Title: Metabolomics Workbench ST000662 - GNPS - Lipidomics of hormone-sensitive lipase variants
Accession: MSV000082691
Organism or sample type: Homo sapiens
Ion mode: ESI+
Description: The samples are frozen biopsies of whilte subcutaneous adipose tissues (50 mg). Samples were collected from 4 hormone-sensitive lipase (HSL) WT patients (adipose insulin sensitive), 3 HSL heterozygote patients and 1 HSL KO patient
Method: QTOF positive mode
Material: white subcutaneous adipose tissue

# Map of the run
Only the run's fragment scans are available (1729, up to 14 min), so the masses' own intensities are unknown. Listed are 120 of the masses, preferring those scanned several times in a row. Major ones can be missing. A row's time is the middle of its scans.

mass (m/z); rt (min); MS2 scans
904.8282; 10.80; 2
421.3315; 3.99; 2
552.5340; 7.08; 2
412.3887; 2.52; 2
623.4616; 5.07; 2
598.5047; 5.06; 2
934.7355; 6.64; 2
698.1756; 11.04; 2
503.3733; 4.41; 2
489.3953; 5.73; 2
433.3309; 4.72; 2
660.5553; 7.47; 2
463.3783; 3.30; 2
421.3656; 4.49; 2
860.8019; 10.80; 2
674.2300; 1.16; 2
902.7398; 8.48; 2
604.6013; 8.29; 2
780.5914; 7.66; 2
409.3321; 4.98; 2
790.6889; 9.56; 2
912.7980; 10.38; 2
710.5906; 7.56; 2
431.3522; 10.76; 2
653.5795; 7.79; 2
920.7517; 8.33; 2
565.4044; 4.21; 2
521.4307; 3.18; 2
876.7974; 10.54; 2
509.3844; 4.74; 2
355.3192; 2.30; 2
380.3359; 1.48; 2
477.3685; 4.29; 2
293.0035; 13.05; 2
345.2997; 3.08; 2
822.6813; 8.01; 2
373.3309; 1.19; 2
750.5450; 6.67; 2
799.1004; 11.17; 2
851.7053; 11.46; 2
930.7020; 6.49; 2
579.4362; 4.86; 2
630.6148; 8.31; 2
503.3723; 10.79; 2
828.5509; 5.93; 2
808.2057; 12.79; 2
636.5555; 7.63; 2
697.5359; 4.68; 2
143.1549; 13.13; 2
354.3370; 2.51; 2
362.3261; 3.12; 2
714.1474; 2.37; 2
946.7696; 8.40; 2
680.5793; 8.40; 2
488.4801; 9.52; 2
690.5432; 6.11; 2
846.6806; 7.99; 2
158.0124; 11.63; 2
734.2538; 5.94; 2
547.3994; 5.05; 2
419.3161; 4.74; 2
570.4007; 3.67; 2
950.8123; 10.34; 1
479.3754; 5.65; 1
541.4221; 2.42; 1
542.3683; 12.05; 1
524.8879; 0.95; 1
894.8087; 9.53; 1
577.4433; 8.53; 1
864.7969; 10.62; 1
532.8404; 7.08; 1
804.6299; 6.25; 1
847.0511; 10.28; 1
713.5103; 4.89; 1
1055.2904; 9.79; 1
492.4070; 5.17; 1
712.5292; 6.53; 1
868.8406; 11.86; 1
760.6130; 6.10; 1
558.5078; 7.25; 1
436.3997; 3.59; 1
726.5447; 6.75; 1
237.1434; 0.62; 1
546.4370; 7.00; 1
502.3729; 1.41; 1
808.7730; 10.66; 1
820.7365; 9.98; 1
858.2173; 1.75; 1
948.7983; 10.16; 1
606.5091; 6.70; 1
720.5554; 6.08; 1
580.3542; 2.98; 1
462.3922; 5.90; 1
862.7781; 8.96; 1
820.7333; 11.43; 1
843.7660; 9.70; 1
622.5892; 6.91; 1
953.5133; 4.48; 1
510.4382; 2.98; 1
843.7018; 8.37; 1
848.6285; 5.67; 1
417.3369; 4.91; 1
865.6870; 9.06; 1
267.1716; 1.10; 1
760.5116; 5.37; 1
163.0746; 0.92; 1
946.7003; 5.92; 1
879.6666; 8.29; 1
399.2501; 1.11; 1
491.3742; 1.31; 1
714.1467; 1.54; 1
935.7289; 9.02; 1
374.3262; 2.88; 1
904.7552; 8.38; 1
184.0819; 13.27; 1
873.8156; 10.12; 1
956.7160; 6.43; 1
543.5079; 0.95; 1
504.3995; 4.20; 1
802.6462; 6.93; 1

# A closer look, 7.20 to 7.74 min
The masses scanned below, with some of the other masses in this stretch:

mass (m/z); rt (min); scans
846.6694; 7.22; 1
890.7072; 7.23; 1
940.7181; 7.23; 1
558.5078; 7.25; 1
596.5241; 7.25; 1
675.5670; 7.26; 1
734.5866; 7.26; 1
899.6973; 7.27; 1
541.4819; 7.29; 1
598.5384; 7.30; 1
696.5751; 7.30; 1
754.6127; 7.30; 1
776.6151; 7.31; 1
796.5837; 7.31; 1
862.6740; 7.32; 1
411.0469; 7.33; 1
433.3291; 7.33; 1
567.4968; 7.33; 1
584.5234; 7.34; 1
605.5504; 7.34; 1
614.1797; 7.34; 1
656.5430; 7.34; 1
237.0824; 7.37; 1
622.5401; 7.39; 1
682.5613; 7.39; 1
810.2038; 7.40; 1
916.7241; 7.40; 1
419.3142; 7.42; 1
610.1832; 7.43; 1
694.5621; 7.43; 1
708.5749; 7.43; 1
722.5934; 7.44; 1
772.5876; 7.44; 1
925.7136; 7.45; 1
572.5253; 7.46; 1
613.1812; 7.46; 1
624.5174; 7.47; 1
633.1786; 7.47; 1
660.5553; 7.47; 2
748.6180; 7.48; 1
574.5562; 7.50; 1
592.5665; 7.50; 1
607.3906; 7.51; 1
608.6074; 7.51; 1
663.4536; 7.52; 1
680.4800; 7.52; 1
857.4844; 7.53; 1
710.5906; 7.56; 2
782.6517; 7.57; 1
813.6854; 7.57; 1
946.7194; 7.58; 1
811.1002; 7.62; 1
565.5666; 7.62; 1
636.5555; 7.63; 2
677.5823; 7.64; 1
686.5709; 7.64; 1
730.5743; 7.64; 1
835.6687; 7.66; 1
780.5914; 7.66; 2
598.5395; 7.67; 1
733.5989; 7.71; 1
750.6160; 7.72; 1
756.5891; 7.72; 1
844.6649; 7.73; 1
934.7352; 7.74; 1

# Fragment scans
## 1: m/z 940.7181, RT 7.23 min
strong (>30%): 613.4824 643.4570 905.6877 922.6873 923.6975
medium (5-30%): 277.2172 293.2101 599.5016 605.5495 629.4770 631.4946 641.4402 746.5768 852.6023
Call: Neutral losses: NH3 to 923.6975, H2O + NH3 to 905.6877. No confident formula. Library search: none.

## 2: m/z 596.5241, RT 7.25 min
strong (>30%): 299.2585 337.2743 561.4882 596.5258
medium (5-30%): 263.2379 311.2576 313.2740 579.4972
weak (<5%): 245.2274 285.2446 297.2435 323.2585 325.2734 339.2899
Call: The fragments point to diacylglycerol: DG 15:0_18:2, C36H66O5, [M+NH4]+.
Peak formulas, by exact mass:
263.2379 C18H31O+
299.2585 C18H35O3+
311.2576 C19H35O3+
313.2740 C19H37O3+
325.2734 C20H37O3+
337.2743 C21H37O3+
561.4882 C36H65O4+
579.4972 C36H67O5+
596.5258 C36H70NO5+ precursor

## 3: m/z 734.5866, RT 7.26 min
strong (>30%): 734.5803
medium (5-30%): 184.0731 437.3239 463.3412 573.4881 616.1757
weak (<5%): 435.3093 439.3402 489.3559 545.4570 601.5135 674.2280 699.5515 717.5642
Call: Neutral losses: NH3 to 717.5642, H2O + NH3 to 699.5515. No confident formula. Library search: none.

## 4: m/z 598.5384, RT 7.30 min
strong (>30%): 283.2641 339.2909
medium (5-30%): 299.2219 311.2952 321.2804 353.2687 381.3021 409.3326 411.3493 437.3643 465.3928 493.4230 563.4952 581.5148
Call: C36H72NO5+; most likely C36H68O5 as [M+NH4]+. No structure assigned. Class: Glycerolipids.
Peak formulas, by exact mass:
283.2641 C18H35O2+
299.2219 C17H31O4+
311.2952 C20H39O2+
321.2804 C21H37O2+
339.2909 C21H39O3+
411.3493 C25H47O4+
581.5148 C36H69O5+

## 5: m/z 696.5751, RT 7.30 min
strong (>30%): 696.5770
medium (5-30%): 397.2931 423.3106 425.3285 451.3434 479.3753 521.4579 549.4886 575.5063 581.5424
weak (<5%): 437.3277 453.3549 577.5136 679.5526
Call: Ion formula probably C41H78NO7+.
Peak formulas, by exact mass:
397.2931 C23H41O5+
423.3106 C25H43O5+
425.3285 C25H45O5+
437.3277 C26H45O5+
451.3434 C27H47O5+
453.3549 C27H49O5+
479.3753 C29H51O5+
521.4579 C33H61O4+
549.4886 C35H65O4+
575.5063 C37H67O4+
679.5526 C41H75O7+
696.5770 C41H78NO7+ precursor

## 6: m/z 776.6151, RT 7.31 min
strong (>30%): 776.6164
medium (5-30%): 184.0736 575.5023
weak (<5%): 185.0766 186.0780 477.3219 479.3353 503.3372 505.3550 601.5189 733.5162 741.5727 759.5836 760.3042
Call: [M+H]+ of PC 35:0, C43H86NO8P (rule-based lipid annotation).
Peak formulas, by exact mass:
184.0736 C5H15NO4P+
776.6164 C43H87NO8P+ precursor

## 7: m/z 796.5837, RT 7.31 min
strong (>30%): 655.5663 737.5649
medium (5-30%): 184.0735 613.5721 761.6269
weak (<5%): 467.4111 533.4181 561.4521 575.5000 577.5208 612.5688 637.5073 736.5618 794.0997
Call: Ion formula probably C45H83NO8P+. Class: Glycerophospholipids.
Peak formulas, by exact mass:
184.0735 C5H15NO4P+
467.4111 C29H55O4+
655.5663 C43H75O4+
736.5618 C43H79NO6P+

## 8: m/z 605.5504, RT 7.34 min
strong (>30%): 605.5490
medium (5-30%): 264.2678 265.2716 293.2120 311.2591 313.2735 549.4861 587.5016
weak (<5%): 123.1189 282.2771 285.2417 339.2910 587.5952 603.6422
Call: Ion formula probably C39H73O4+.
Peak formulas, by exact mass:
285.2417 C17H33O3+
293.2120 C18H29O3+
311.2591 C19H35O3+
313.2735 C19H37O3+
339.2910 C21H39O3+
549.4861 C35H65O4+
605.5490 C39H73O4+ precursor

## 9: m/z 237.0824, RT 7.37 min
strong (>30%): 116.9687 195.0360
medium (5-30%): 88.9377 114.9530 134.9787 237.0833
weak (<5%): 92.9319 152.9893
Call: Likely inorganic or metal-containing ion.

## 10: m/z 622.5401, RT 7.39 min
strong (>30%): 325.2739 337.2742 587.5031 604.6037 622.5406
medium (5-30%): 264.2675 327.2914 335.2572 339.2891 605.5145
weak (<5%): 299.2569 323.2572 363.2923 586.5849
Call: Lipid: DG 17:1_18:2 (C38H68O5, [M+NH4]+). Double-bond positions are not determined.
Peak formulas, by exact mass:
264.2675 C18H34N+
323.2572 C20H35O3+
325.2739 C20H37O3+
327.2914 C20H39O3+
335.2572 C21H35O3+
337.2742 C21H37O3+
339.2891 C21H39O3+
587.5031 C38H67O4+
605.5145 C38H69O5+
622.5406 C38H72NO5+ precursor

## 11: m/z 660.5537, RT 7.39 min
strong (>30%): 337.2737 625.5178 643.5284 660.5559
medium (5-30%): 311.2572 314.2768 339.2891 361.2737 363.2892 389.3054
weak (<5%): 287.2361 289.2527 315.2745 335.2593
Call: diacylglycerol; DG 38:5; C41H70O5; [M+NH4]+.
Peak formulas, by exact mass:
287.2361 C20H31O+
289.2527 C20H33O+
311.2572 C19H35O3+
335.2593 C21H35O3+
337.2737 C21H37O3+
339.2891 C21H39O3+
361.2737 C23H37O3+
363.2892 C23H39O3+
389.3054 C25H41O3+
625.5178 C41H69O4+
643.5284 C41H71O5+
660.5559 C41H74NO5+ precursor

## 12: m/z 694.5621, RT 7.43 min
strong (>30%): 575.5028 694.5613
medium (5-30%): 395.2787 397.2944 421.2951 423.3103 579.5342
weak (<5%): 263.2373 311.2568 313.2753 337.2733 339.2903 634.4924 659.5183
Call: Candidate ion formulas, none certain: C41H76NO7+ 0.52. Top candidate: [M+H]+ of C41H75NO7. Under C41H76NO7+: fragment formulas: 579.5342 C37H71O4+, 575.5028 C37H67O4+, 423.3103 C25H43O5+, 421.2951 C25H41O5+, 397.2944 C23H41O5+, 395.2787 C23H39O5+, 339.2903 C21H39O3+, 311.2568 C19H35O3+. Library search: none.

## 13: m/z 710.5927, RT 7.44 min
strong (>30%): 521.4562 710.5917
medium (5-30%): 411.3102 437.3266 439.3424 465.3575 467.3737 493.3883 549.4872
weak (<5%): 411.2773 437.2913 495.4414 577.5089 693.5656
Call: Ion formula probably C42H80NO7+.
Peak formulas, by exact mass:
411.2773 C23H39O6+
411.3102 C24H43O5+
437.3266 C26H45O5+
439.3424 C26H47O5+
465.3575 C28H49O5+
467.3737 C28H51O5+
493.3883 C30H53O5+
495.4414 C31H59O4+
521.4562 C33H61O4+
549.4872 C35H65O4+
577.5089 C36H67NO4+•
693.5656 C42H77O7+
710.5917 C42H80NO7+ precursor

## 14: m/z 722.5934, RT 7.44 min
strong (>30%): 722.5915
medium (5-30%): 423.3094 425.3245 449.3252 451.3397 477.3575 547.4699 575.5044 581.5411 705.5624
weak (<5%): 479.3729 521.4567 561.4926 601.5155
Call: No confident formula. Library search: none. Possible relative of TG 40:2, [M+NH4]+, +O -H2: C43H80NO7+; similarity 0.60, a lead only.

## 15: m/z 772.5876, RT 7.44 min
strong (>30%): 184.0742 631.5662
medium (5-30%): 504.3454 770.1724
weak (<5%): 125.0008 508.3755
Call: The ion is C43H83NO8P+. Class: Glycerophospholipids.
Peak formulas, by exact mass:
184.0742 C5H15NO4P+
504.3454 C26H51NO6P+
631.5662 C41H75O4+

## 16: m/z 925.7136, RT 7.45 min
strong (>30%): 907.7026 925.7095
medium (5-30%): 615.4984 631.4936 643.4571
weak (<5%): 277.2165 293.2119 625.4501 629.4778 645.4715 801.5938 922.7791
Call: Ion formula probably C55H98NaO9+. This ion alone may not settle the call.
Peak formulas, by exact mass:
277.2165 C18H29O2+
293.2119 C18H29O3+
907.7026 C55H96NaO8+
925.7095 C55H98NaO9+ precursor

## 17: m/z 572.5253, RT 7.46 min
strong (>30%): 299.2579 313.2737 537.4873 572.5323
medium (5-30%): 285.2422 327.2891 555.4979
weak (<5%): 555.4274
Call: The fragments point to diacylglycerol: DG 15:0_16:0, C34H66O5, [M+NH4]+.
Peak formulas, by exact mass:
285.2422 C17H33O3+
299.2579 C18H35O3+
313.2737 C19H37O3+
327.2891 C20H39O3+
537.4873 C34H65O4+
555.4979 C34H67O5+
572.5323 C34H70NO5+ precursor

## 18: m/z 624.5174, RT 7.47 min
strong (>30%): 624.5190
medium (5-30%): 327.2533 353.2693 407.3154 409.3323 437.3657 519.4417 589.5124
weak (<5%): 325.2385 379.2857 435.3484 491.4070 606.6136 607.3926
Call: triacylglycerol; TG 34:2; C37H66O6; [M+NH4]+.
Peak formulas, by exact mass:
325.2385 C19H33O4+
327.2533 C19H35O4+
353.2693 C21H37O4+
379.2857 C23H39O4+
407.3154 C25H43O4+
409.3323 C25H45O4+
435.3484 C27H47O4+
437.3657 C27H49O4+
491.4070 C31H55O4+
519.4417 C33H59O4+
624.5190 C37H70NO6+ precursor

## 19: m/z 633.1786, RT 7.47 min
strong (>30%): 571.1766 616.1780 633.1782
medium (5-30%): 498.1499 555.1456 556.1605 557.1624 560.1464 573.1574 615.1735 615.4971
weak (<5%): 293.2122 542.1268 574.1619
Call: Neutral losses: H2O to 615.1735, C2H4O2 to 573.1574. No confident formula. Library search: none.

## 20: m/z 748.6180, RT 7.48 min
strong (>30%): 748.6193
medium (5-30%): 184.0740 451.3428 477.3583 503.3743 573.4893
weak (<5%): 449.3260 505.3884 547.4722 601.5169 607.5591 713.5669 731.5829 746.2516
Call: [M+H]+ of PC O-34:0, C42H86NO7P (rule-based lipid annotation).
Peak formulas, by exact mass:
184.0740 C5H15NO4P+
601.5169 C39H69O4+
748.6193 C42H87NO7P+ precursor

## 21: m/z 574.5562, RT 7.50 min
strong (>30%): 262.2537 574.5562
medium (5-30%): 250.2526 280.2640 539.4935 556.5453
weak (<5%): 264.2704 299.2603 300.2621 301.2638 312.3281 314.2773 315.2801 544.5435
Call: The ion is C38H72NO2+. Class: Fatty Acyls.
Peak formulas, by exact mass:
250.2526 C17H32N+
262.2537 C18H32N+
264.2704 C18H34N+
280.2640 C18H34NO+
544.5435 C37H70NO+
556.5453 C38H70NO+
574.5562 C38H72NO2+ precursor

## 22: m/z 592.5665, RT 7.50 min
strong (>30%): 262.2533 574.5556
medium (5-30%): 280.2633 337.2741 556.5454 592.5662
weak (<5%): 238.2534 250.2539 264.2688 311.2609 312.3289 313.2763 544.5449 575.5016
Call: Tentatively the lipid Cer 38:2;O2 (C38H73NO3, [M+H]+).
Peak formulas, by exact mass:
250.2539 C17H32N+
262.2533 C18H32N+
280.2633 C18H34NO+
337.2741 C21H37O3+
556.5454 C38H70NO+
574.5556 C38H72NO2+
592.5662 C38H74NO3+ precursor

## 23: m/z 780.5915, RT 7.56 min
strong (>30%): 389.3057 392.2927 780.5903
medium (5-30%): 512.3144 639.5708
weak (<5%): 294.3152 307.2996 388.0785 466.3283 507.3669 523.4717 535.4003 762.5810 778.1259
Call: Tentatively the lipid PE O-40:5 (C45H82NO7P, [M+H]+).
Peak formulas, by exact mass:
389.3057 C25H41O3+
512.3144 C27H47NO6P+
639.5708 C43H75O3+
780.5903 C45H83NO7P+ precursor

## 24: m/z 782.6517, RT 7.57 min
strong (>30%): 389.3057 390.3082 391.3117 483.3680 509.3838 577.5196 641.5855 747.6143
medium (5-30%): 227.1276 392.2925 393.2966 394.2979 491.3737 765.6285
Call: Ion formula probably C46H88NO8+.
Peak formulas, by exact mass:
227.1276 C12H19O4+
389.3057 C25H41O3+
392.2925 C24H40O4+•
394.2979 C23H40NO4+
483.3680 C28H51O6+
509.3838 C30H53O6+
577.5196 C37H69O4+
641.5855 C43H77O3+
747.6143 C46H83O7+
765.6285 C46H85O8+

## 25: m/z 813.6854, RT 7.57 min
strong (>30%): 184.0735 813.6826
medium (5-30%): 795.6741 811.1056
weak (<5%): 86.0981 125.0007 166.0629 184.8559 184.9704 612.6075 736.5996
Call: [M+H]+ of SM 42:2;O2, C47H93N2O6P (rule-based lipid annotation).
Peak formulas, by exact mass:
125.0007 C2H6O4P+
184.0735 C5H15NO4P+
795.6741 C47H92N2O5P+
813.6826 C47H94N2O6P+ precursor

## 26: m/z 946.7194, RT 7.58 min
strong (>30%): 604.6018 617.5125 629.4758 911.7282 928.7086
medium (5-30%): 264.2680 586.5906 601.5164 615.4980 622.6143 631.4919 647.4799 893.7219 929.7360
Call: The ion is C52H100NO13+. This scan alone may not settle the call.

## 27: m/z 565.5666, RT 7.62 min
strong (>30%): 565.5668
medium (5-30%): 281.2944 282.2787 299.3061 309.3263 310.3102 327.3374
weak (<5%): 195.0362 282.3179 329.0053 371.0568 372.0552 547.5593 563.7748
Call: Likely N-[2-(hexadecanoylamino)ethyl]octadecanamide, CCCCCCCCCCCCCCCCCC(=O)NCCNC(=O)CCCCCCCCCCCCCCC or a close isomer (C36H72N2O2, [M+H]+).
Peak formulas, by exact mass:
281.2944 C18H37N2+
282.2787 C18H36NO+
299.3061 C18H39N2O+
309.3263 C20H41N2+
310.3102 C20H40NO+
327.3374 C20H43N2O+
547.5593 C36H71N2O+
565.5668 C36H73N2O2+ precursor

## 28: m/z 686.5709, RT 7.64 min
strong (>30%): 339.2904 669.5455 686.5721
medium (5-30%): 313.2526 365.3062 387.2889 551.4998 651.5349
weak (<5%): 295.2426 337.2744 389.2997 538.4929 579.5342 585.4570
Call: Fragments are those of a diacylglycerol. Mass fits DG 18:1_22:5, C43H72O5, as [M+NH4]+.
Peak formulas, by exact mass:
295.2426 C22H31+
313.2526 C22H33O+
337.2744 C21H37O3+
339.2904 C21H39O3+
365.3062 C23H41O3+
387.2889 C25H39O3+
579.5342 C37H71O4+
651.5349 C43H71O4+
669.5455 C43H73O5+
686.5721 C43H76NO5+ precursor

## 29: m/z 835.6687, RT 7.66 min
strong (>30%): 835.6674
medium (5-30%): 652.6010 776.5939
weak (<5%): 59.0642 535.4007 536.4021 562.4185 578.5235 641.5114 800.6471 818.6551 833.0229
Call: Lipid SM 42:2;O2 (C47H93N2O6P, [M+Na]+); chains and positions are not fixed.
Peak formulas, by exact mass:
776.5939 C44H84NNaO6P+
835.6674 C47H93N2NaO6P+ precursor

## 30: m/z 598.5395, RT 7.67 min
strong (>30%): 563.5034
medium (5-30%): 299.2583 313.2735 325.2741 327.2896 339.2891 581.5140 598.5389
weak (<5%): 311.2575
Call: diacylglycerol; DG 33:1; C36H68O5; [M+NH4]+.
Peak formulas, by exact mass:
299.2583 C18H35O3+
311.2575 C19H35O3+
313.2735 C19H37O3+
325.2741 C20H37O3+
327.2896 C20H39O3+
339.2891 C21H39O3+
563.5034 C36H67O4+
581.5140 C36H69O5+
598.5389 C36H72NO5+ precursor

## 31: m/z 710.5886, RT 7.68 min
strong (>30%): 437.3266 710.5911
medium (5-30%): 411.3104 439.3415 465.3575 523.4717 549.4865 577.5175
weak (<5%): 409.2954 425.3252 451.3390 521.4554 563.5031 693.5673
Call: Ion formula probably C42H80NO7+.
Peak formulas, by exact mass:
411.3104 C24H43O5+
437.3266 C26H45O5+
439.3415 C26H47O5+
465.3575 C28H49O5+
523.4717 C33H63O4+
549.4865 C35H65O4+
563.5031 C36H67O4+
577.5175 C37H69O4+
693.5673 C42H77O7+
710.5911 C42H80NO7+ precursor

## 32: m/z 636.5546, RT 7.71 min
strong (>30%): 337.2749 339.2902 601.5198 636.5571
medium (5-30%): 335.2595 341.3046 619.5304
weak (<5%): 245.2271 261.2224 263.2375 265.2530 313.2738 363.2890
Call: Lipid: DG 18:1_18:2 (C39H70O5, [M+NH4]+).
Peak formulas, by exact mass:
335.2595 C21H35O3+
337.2749 C21H37O3+
339.2902 C21H39O3+
341.3046 C21H41O3+
601.5198 C39H69O4+
619.5304 C39H71O5+
636.5571 C39H74NO5+ precursor

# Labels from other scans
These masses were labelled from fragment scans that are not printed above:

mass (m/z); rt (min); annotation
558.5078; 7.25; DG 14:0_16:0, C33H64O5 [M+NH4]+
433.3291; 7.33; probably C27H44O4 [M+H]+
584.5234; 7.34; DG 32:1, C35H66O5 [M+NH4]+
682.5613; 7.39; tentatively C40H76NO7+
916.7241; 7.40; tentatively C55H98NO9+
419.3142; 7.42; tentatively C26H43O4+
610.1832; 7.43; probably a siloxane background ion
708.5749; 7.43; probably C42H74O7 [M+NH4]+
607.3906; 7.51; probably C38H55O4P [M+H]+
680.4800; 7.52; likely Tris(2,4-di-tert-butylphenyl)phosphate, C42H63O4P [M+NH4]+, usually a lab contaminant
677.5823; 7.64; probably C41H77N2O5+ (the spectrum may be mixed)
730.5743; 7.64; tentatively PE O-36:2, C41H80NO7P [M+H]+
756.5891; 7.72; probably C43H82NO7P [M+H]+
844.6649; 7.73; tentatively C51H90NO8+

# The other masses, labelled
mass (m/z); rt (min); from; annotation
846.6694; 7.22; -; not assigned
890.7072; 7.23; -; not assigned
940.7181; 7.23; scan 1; not assigned
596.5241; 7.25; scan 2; DG 15:0_18:2, C36H66O5 [M+NH4]+
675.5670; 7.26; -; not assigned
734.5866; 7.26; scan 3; not assigned
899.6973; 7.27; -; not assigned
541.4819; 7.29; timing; probably [M+H]+ of the molecule that gives 558.5078 (DG 14:0_16:0)
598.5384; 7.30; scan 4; probably C36H68O5 [M+NH4]+
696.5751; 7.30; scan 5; tentatively C41H78NO7+
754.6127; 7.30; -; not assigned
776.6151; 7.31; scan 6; PC 35:0, C43H86NO8P [M+H]+
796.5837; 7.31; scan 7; tentatively C45H83NO8P+
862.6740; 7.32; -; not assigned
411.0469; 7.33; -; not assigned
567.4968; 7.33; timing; probably [M+H]+ of the molecule that gives 584.5234 (DG 32:1)
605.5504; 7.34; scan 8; tentatively C39H73O4+
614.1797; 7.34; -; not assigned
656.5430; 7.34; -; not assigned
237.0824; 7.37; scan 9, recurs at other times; probably an inorganic or metal-containing ion (perhaps background, or a peak's tail)
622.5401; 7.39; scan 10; DG 17:1_18:2, C38H68O5 [M+NH4]+
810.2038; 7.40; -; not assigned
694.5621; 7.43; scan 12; not assigned
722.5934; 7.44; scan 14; not assigned
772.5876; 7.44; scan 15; C43H83NO8P+
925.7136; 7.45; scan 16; tentatively C55H98NaO9+
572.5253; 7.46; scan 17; DG 15:0_16:0, C34H66O5 [M+NH4]+
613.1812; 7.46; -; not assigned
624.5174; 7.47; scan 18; TG 34:2, C37H66O6 [M+NH4]+
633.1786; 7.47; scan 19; not assigned
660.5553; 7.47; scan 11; DG 38:5, C41H70O5 [M+NH4]+
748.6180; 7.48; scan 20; PC O-34:0, C42H86NO7P [M+H]+
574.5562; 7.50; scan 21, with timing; probably [M+H-H2O]+ of the molecule that gives 592.5665 (tentatively Cer 38:2;O2)
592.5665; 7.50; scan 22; tentatively Cer 38:2;O2, C38H73NO3 [M+H]+
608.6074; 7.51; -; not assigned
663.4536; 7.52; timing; probably [M+H]+ of the molecule that gives 680.4800 (likely Tris(2,4-di-tert-butylphenyl)phosphate), usually a lab contaminant
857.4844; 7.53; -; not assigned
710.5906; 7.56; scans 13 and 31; tentatively C42H80NO7+
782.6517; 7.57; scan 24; tentatively C46H88NO8+
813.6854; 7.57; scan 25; SM 42:2;O2, C47H93N2O6P [M+H]+
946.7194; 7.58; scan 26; probably C52H100NO13+
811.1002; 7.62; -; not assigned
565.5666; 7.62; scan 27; likely N-[2-(hexadecanoylamino)ethyl]octadecanamide or an isomer, C36H72N2O2 [M+H]+, usually a lab contaminant
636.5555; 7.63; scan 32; DG 18:1_18:2, C39H70O5 [M+NH4]+
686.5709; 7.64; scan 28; DG 18:1_22:5, C43H72O5 [M+NH4]+
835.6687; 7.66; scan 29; SM 42:2;O2, C47H93N2O6P [M+Na]+
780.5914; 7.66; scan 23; tentatively PE O-40:5, C45H82NO7P [M+H]+
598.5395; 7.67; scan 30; DG 33:1, C36H68O5 [M+NH4]+
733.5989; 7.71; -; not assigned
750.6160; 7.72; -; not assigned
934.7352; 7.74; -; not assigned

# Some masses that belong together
- At 7.25 min, 2 masses probably come from one molecule, DG 14:0_16:0 (C33H64O5): 558.5078 [M+NH4]+ and 541.4819 [M+H]+.
- At 7.34 min, 2 masses probably come from one molecule, DG 32:1 (C35H66O5): 584.5234 [M+NH4]+ and 567.4968 [M+H]+.
- At 7.50 min, 2 masses probably come from one molecule, tentatively Cer 38:2;O2 (C38H73NO3): 592.5665 [M+H]+ and 574.5562 [M+H-H2O]+.
- At 7.52 min, 2 masses probably come from one molecule, likely Tris(2,4-di-tert-butylphenyl)phosphate (C42H63O4P), usually a lab contaminant: 680.4800 [M+NH4]+ and 663.4536 [M+H]+.